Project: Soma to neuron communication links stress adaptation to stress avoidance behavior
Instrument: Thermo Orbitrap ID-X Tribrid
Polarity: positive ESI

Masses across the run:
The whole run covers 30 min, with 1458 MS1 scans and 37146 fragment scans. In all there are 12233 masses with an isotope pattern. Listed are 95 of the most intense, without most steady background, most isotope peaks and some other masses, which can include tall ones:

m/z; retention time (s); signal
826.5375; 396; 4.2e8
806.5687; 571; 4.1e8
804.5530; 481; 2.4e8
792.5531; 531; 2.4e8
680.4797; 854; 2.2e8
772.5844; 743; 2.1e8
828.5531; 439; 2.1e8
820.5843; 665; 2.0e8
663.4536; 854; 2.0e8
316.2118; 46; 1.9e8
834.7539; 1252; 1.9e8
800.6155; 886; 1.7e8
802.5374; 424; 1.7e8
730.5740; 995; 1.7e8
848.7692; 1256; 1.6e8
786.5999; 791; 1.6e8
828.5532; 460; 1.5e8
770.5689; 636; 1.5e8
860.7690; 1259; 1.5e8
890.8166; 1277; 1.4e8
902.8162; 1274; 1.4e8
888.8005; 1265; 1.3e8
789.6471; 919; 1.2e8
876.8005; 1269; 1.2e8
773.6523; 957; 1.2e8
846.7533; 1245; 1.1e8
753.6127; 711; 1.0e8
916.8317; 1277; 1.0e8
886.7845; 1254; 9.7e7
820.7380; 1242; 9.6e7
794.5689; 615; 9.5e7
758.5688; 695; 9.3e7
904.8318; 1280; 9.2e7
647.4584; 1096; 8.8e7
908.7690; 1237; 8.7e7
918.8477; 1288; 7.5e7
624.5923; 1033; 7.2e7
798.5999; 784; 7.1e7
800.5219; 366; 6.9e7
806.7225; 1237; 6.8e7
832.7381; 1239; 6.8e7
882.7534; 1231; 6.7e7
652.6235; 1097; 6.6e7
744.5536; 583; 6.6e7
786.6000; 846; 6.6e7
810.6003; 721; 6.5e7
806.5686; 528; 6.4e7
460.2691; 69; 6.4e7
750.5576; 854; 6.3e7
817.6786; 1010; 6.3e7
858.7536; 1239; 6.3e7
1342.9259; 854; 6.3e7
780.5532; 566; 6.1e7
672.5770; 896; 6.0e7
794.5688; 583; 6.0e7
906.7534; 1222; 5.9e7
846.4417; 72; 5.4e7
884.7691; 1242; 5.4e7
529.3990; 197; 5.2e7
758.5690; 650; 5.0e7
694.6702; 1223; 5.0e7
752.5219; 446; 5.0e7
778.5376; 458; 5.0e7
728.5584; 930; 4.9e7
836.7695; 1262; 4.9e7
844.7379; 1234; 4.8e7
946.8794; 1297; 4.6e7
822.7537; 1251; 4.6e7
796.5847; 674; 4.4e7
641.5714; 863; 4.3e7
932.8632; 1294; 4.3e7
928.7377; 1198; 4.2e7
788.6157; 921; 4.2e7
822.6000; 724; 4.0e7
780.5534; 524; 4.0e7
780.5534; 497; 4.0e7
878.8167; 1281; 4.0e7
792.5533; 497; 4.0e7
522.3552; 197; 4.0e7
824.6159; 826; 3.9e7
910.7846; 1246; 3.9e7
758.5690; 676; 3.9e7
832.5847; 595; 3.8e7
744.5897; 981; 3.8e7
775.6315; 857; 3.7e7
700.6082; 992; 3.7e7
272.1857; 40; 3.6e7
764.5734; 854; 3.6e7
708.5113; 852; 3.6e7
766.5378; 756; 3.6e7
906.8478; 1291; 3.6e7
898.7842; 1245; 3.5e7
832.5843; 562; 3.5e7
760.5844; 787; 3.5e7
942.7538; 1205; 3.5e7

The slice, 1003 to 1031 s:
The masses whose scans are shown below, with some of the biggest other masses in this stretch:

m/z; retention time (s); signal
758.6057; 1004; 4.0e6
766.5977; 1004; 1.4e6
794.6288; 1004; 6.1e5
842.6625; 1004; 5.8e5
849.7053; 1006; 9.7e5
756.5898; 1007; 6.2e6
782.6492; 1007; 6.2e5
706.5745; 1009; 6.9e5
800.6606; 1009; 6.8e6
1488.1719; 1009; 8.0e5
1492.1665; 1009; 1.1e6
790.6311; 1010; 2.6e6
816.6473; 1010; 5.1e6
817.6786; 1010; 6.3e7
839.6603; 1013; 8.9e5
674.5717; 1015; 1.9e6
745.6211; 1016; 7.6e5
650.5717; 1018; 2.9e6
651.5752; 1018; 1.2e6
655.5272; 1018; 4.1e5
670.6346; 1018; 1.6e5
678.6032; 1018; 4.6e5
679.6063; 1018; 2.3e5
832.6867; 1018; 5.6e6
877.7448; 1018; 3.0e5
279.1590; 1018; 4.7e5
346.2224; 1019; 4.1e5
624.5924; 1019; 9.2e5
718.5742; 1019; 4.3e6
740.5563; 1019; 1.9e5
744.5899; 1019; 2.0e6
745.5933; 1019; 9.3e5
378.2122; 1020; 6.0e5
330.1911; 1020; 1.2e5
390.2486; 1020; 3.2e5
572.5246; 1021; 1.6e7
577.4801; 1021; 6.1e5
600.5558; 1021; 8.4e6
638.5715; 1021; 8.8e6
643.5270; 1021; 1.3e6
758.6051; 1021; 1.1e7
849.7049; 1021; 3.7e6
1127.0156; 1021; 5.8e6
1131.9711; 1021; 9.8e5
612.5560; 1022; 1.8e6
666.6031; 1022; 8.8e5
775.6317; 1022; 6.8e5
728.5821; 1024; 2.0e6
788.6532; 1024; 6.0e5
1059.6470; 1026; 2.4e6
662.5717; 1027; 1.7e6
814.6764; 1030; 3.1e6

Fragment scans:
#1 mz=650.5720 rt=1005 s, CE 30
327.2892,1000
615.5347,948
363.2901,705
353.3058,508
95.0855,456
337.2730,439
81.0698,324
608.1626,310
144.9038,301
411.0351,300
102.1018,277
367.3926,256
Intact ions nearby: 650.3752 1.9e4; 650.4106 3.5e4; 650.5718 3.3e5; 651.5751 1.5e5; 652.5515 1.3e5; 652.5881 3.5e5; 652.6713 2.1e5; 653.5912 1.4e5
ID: DG 37:3, C40H72O5, [M+NH4]+; diacylglycerol by its class-specific fragments.
Assigned peaks: m/z 81.0698 C6H9+; m/z 95.0855 C7H11+; m/z 327.2892 C20H39O3+; m/z 337.2730 C21H37O3+; m/z 367.3926 C25H51O+; m/z 615.5347 C40H71O4+ (H2O + NH3 lost)

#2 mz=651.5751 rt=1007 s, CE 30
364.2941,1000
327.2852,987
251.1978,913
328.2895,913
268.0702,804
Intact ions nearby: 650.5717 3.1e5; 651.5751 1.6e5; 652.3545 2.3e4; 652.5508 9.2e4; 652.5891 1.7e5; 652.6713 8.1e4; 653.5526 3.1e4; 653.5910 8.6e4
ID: The ion is C40H76NO5+. What was isolated is the M+1 isotope of that ion.

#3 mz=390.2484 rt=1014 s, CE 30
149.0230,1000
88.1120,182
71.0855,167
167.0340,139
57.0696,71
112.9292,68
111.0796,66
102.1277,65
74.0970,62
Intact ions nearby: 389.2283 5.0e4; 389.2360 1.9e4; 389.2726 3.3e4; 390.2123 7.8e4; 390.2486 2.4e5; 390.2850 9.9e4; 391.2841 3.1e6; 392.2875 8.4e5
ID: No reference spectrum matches. No formula scored well. Low-mass fragments fit 102.1277 C6H16N+, 88.1120 C5H14N+, 71.0855 C5H11+, 57.0696 C4H9+.

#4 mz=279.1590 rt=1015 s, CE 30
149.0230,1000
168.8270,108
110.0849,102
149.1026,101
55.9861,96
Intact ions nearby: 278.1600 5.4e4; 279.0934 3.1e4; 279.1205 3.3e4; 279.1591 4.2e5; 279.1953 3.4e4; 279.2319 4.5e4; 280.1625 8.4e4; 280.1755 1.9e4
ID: Best ion formula, uncertain: C16H23O4+. Confidence 0.89. Class: Benzene and substituted derivatives.
Structure candidates for C16H22O4 [M+H]+, most likely first: Diisobutyl phthalate, CC(C)COC(=O)c1ccccc1C(=O)OCC(C)C (0.26); Octyl hydrogen phthalate, CCCCCCCCOC(=O)c1ccccc1C(=O)O (0.05); Dibutyl phthalate, CCCCOC(=O)c1ccccc1C(=O)OCCCC (0.04); none of these (0.65)
Assigned peaks: m/z 149.0230 C8H5O3+

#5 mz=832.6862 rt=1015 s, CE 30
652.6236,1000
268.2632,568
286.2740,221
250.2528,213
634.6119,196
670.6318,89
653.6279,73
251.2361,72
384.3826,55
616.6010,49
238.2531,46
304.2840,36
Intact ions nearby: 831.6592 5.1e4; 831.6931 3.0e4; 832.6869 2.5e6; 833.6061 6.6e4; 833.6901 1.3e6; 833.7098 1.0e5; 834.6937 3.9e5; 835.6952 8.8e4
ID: Likely formula C47H93NO10 ([M+H]+, ion C47H94NO10+). Confidence 0.99. Class: Sphingolipids.
Assigned peaks: m/z 238.2531 C16H32N+; m/z 250.2528 C17H32N+; m/z 251.2361 C17H31O+; m/z 268.2632 C17H34NO+; m/z 286.2740 C17H36NO2+; m/z 384.3826 C24H50NO2+; m/z 634.6119 C41H80NO3+; m/z 652.6236 C41H82NO4+; m/z 670.6318 C41H84NO5+

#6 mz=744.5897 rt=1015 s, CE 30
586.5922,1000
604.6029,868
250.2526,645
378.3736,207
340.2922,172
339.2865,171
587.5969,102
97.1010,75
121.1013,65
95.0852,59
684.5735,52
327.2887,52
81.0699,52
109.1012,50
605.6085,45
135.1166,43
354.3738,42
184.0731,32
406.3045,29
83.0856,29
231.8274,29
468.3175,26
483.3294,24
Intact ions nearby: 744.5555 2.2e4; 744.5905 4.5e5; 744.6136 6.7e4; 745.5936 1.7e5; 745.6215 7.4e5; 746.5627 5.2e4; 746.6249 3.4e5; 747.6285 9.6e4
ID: Best ion formula, uncertain: C42H83NO7P+.
Assigned peaks: m/z 81.0699 C6H9+; m/z 95.0852 C7H11+; m/z 97.1010 C7H13+; m/z 109.1012 C8H13+; m/z 121.1013 C9H13+; m/z 135.1166 C10H15+; m/z 250.2526 C17H32N+; m/z 327.2887 C20H39O3+; m/z 586.5922 C40H76NO+; m/z 604.6029 C40H78NO2+

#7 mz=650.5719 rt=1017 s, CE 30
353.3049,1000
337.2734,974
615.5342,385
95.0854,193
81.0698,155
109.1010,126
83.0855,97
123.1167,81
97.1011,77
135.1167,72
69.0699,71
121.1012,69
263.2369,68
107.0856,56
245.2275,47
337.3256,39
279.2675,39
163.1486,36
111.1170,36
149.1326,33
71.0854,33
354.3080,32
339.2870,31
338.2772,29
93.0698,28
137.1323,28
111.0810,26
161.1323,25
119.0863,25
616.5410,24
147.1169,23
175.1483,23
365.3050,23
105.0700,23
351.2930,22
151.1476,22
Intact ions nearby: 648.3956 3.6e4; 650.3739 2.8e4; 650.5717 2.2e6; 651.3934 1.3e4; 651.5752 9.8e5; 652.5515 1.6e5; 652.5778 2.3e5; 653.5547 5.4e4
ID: diacylglycerol; DG 18:2_19:1; C40H72O5; [M+NH4]+. Chain lengths come from the fragments; sn-positions and double-bond positions are open.
Assigned peaks: m/z 69.0699 C5H9+; m/z 81.0698 C6H9+; m/z 83.0855 C6H11+; m/z 95.0854 C7H11+; m/z 97.1011 C7H13+; m/z 107.0856 C8H11+; m/z 109.1010 C8H13+; m/z 121.1012 C9H13+; m/z 123.1167 C9H15+; m/z 135.1167 C10H15+; m/z 263.2369 C18H31O+; m/z 337.2734 C21H37O3+; m/z 353.3049 C22H41O3+; m/z 615.5342 C40H71O4+ (H2O + NH3 lost)

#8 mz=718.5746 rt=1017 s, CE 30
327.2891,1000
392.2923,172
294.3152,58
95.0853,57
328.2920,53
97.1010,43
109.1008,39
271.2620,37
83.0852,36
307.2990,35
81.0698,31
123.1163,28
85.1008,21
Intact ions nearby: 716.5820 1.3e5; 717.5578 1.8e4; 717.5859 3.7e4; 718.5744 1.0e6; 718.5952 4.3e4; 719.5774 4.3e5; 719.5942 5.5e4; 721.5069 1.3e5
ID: Likely formula C40H80NO7P ([M+H]+, ion C40H81NO7P+). Confidence 1.00. Class: Glycerophospholipids.
Assigned peaks: m/z 95.0853 C7H11+; m/z 97.1010 C7H13+; m/z 294.3152 C20H40N+; m/z 327.2891 C20H39O3+; m/z 392.2923 C20H43NO4P+

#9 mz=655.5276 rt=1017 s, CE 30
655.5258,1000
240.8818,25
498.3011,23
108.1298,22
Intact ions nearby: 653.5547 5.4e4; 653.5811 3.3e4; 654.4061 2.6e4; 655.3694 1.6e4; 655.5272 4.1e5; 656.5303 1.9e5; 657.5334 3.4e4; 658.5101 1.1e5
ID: This mass peaks at the same time as that of scan 1, and the two masses fit one molecule, C40H72O5, as [M+NH4]+ there and [M+Na]+ here. That would make the ion C40H72NaO5+.

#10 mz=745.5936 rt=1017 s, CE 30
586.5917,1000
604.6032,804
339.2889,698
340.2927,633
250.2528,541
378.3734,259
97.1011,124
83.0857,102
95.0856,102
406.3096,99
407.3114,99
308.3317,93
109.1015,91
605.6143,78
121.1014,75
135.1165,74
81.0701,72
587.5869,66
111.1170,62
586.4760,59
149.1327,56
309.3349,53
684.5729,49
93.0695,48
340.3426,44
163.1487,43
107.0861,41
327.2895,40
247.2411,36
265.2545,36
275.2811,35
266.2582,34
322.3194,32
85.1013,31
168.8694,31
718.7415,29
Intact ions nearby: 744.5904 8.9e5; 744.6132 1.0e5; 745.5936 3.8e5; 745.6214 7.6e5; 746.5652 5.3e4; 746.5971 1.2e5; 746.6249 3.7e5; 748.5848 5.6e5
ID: Best ion formula, uncertain: C42H83NO7P+. What was isolated is the M+1 isotope of that ion. Confidence 0.84. The spectrum may be mixed.

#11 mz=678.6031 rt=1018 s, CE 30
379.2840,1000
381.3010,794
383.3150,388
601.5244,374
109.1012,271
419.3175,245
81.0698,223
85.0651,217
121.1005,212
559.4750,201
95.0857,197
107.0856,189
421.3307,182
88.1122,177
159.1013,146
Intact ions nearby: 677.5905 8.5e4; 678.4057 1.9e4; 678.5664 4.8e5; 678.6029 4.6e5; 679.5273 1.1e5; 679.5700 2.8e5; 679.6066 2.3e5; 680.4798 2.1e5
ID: Best ion formula, uncertain: C42H80NO5+. The spectrum may be mixed.
Assigned peaks: m/z 81.0698 C6H9+; m/z 85.0651 C5H9O+; m/z 95.0857 C7H11+; m/z 107.0856 C8H11+; m/z 109.1012 C8H13+; m/z 121.1005 C9H13+; m/z 159.1013 C8H15O3+; m/z 379.2840 C23H39O4+; m/z 383.3150 C23H43O4+; m/z 421.3307 C26H45O4+

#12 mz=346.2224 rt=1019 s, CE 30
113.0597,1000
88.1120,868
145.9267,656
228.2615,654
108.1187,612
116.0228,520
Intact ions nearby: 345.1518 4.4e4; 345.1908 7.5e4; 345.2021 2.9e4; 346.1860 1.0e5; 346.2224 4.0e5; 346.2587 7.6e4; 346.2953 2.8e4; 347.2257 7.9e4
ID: The ion is C17H32NO6+. This scan alone may not settle the call. Much of the strong signal is not assigned to this ion.

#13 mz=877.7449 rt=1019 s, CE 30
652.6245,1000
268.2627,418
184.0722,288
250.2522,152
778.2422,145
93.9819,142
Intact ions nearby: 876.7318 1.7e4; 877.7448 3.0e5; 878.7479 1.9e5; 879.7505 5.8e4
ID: Best ion formula, uncertain: C49H101N2O10+. This scan alone may not settle the call.

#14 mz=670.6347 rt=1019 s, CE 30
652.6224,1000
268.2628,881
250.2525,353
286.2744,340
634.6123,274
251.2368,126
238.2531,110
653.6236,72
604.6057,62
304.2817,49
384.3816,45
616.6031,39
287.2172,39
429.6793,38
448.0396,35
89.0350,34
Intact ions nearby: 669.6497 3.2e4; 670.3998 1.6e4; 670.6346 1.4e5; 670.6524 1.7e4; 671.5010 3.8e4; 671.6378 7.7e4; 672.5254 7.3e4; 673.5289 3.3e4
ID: Likely formula C41H83NO5 ([M+H]+, ion C41H84NO5+). Confidence 0.99.
Assigned peaks: m/z 238.2531 C16H32N+; m/z 250.2525 C17H32N+; m/z 251.2368 C17H31O+; m/z 268.2628 C17H34NO+; m/z 286.2744 C17H36NO2+; m/z 634.6123 C41H80NO3+ (2 H2O lost); m/z 652.6224 C41H82NO4+ (H2O lost)

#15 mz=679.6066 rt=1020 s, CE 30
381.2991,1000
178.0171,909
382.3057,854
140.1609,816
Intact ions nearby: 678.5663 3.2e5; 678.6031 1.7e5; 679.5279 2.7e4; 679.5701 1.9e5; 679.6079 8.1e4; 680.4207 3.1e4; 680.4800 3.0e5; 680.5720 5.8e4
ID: Best ion formula, uncertain: C42H80NO5+. What was isolated is the M+1 isotope of that ion. The spectrum may be mixed.

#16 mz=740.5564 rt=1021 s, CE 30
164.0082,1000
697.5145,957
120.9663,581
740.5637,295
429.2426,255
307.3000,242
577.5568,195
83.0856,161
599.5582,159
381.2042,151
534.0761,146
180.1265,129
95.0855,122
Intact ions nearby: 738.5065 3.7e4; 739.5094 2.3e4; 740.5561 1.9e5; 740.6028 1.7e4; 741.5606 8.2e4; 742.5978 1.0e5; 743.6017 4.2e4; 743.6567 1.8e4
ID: Elutes with scan 8, and together they fit one molecule, C40H80NO7P, as [M+H]+ there and [M+Na]+ here. Probably PE O-35:1, C40H80NO7P, as [M+Na]+. Confidence 0.87.
Assigned peaks: m/z 83.0856 C6H11+; m/z 95.0855 C7H11+; m/z 164.0082 C2H8NNaO4P+; m/z 697.5145 C38H75NaO7P+ (C2H5N lost); m/z 740.5637 precursor

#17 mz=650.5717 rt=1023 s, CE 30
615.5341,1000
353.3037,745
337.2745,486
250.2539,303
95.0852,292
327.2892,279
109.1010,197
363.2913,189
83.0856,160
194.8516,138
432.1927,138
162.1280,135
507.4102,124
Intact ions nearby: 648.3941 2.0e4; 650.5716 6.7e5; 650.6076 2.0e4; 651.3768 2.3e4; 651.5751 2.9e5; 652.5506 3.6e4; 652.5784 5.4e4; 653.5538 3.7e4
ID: Lipid: DG 37:3 (C40H72O5, [M+NH4]+).
Assigned peaks: m/z 83.0856 C6H11+; m/z 95.0852 C7H11+; m/z 109.1010 C8H13+; m/z 162.1280 C11H16N+; m/z 327.2892 C20H39O3+; m/z 353.3037 C22H41O3+; m/z 615.5341 C40H71O4+ (H2O + NH3 lost)

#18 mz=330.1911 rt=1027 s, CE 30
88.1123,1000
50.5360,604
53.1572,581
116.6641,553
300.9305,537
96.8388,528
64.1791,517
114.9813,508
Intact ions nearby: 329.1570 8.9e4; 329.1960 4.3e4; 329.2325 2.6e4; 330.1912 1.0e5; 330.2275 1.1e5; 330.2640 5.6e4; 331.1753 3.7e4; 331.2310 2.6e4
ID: Best ion formula, uncertain: C16H28NO6+. This scan alone may not settle the call. Much of the strong signal is not assigned to this ion. The spectrum may be mixed.

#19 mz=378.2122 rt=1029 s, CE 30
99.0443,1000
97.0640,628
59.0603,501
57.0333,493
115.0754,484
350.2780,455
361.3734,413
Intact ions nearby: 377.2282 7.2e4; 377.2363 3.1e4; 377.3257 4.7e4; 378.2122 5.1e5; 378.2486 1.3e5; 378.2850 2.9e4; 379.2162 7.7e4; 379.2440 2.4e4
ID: Best ion formula, uncertain: C17H32NO8+. This scan alone may not settle the call. Confidence 0.88.
Assigned peaks: m/z 57.0333 C3H5O+; m/z 97.0640 C6H9O+; m/z 99.0443 C5H7O2+; m/z 115.0754 C6H11O2+

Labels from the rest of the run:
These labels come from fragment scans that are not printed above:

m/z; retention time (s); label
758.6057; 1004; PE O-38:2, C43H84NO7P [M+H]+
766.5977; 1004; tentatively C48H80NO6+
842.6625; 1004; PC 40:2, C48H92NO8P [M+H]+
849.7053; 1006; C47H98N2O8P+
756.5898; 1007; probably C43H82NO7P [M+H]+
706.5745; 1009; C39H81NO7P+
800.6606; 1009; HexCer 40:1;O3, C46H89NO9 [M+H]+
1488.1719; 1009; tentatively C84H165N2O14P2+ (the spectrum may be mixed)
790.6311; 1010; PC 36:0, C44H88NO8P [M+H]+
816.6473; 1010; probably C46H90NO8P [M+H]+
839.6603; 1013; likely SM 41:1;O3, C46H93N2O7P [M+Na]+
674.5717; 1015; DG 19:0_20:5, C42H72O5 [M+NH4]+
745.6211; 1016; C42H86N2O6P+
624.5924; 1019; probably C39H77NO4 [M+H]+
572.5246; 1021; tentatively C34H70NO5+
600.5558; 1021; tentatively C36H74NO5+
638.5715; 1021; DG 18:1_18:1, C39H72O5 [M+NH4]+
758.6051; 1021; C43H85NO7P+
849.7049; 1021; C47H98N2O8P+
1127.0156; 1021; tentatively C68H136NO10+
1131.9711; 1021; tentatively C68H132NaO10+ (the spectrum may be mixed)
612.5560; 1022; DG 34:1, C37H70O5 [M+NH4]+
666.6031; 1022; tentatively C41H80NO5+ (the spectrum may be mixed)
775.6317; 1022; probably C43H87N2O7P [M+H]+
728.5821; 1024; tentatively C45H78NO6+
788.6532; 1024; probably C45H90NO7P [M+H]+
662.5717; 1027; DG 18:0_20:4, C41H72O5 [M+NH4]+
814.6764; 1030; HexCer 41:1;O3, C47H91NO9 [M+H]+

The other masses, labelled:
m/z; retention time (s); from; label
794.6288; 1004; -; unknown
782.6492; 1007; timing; probably [M+H-H2O]+ of the molecule that gives 800.6606 (HexCer 40:1;O3)
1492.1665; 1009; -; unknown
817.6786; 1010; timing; probably [M+H]+ of the molecule that gives 839.6603 (likely SM 41:1;O3)
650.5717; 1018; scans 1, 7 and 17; DG 37:3, C40H72O5 [M+NH4]+
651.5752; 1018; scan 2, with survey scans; probably an isotope peak of 650.5717
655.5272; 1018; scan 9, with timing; probably [M+Na]+ of the molecule that gives 650.5717 (DG 37:3)
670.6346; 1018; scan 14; probably C41H83NO5 [M+H]+
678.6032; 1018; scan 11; tentatively C42H80NO5+ (the spectrum may be mixed)
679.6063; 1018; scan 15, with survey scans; probably an isotope peak of 678.6032
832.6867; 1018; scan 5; probably C47H93NO10 [M+H]+
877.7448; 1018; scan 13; tentatively C49H101N2O10+
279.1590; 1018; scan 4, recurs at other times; tentatively C16H23O4+ (perhaps background, or a peak's tail)
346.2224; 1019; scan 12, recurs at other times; probably C17H32NO6+ (the spectrum may be mixed) (perhaps background, or a peak's tail)
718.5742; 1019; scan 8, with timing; probably [M+H]+ of the molecule that gives 740.5563 (likely PE O-35:1)
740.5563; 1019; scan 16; likely PE O-35:1, C40H80NO7P [M+Na]+
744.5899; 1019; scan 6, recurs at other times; tentatively C42H83NO7P+ (perhaps background, or a peak's tail)
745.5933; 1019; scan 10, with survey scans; probably an isotope peak of 744.5899
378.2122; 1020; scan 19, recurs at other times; tentatively C17H32NO8+ (perhaps background, or a peak's tail)
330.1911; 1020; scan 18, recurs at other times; tentatively C16H28NO6+ (the spectrum may be mixed) (perhaps background, or a peak's tail)
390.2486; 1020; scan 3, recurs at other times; unknown (perhaps background, or a peak's tail)
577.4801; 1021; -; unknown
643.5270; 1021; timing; probably [M+Na]+ of the molecule that gives 638.5715 (DG 18:1_18:1)
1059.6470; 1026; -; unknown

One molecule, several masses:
- At 1009 s, 2 masses probably come from one molecule, HexCer 40:1;O3 (C46H89NO9): 800.6606 [M+H]+ and 782.6492 [M+H-H2O]+.
- At 1013 s, 2 masses probably come from one molecule, likely SM 41:1;O3 (C46H93N2O7P): 839.6603 [M+Na]+ and 817.6786 [M+H]+.
- At 1018 s, 2 masses probably come from one molecule, DG 37:3 (C40H72O5): 650.5717 [M+NH4]+ and 655.5272 [M+Na]+.
- At 1019 s, 2 masses probably come from one molecule, likely PE O-35:1 (C40H80NO7P): 740.5563 [M+Na]+ and 718.5742 [M+H]+.
- At 1021 s, 2 masses probably come from one molecule, DG 18:1_18:1 (C39H72O5): 638.5715 [M+NH4]+ and 643.5270 [M+Na]+.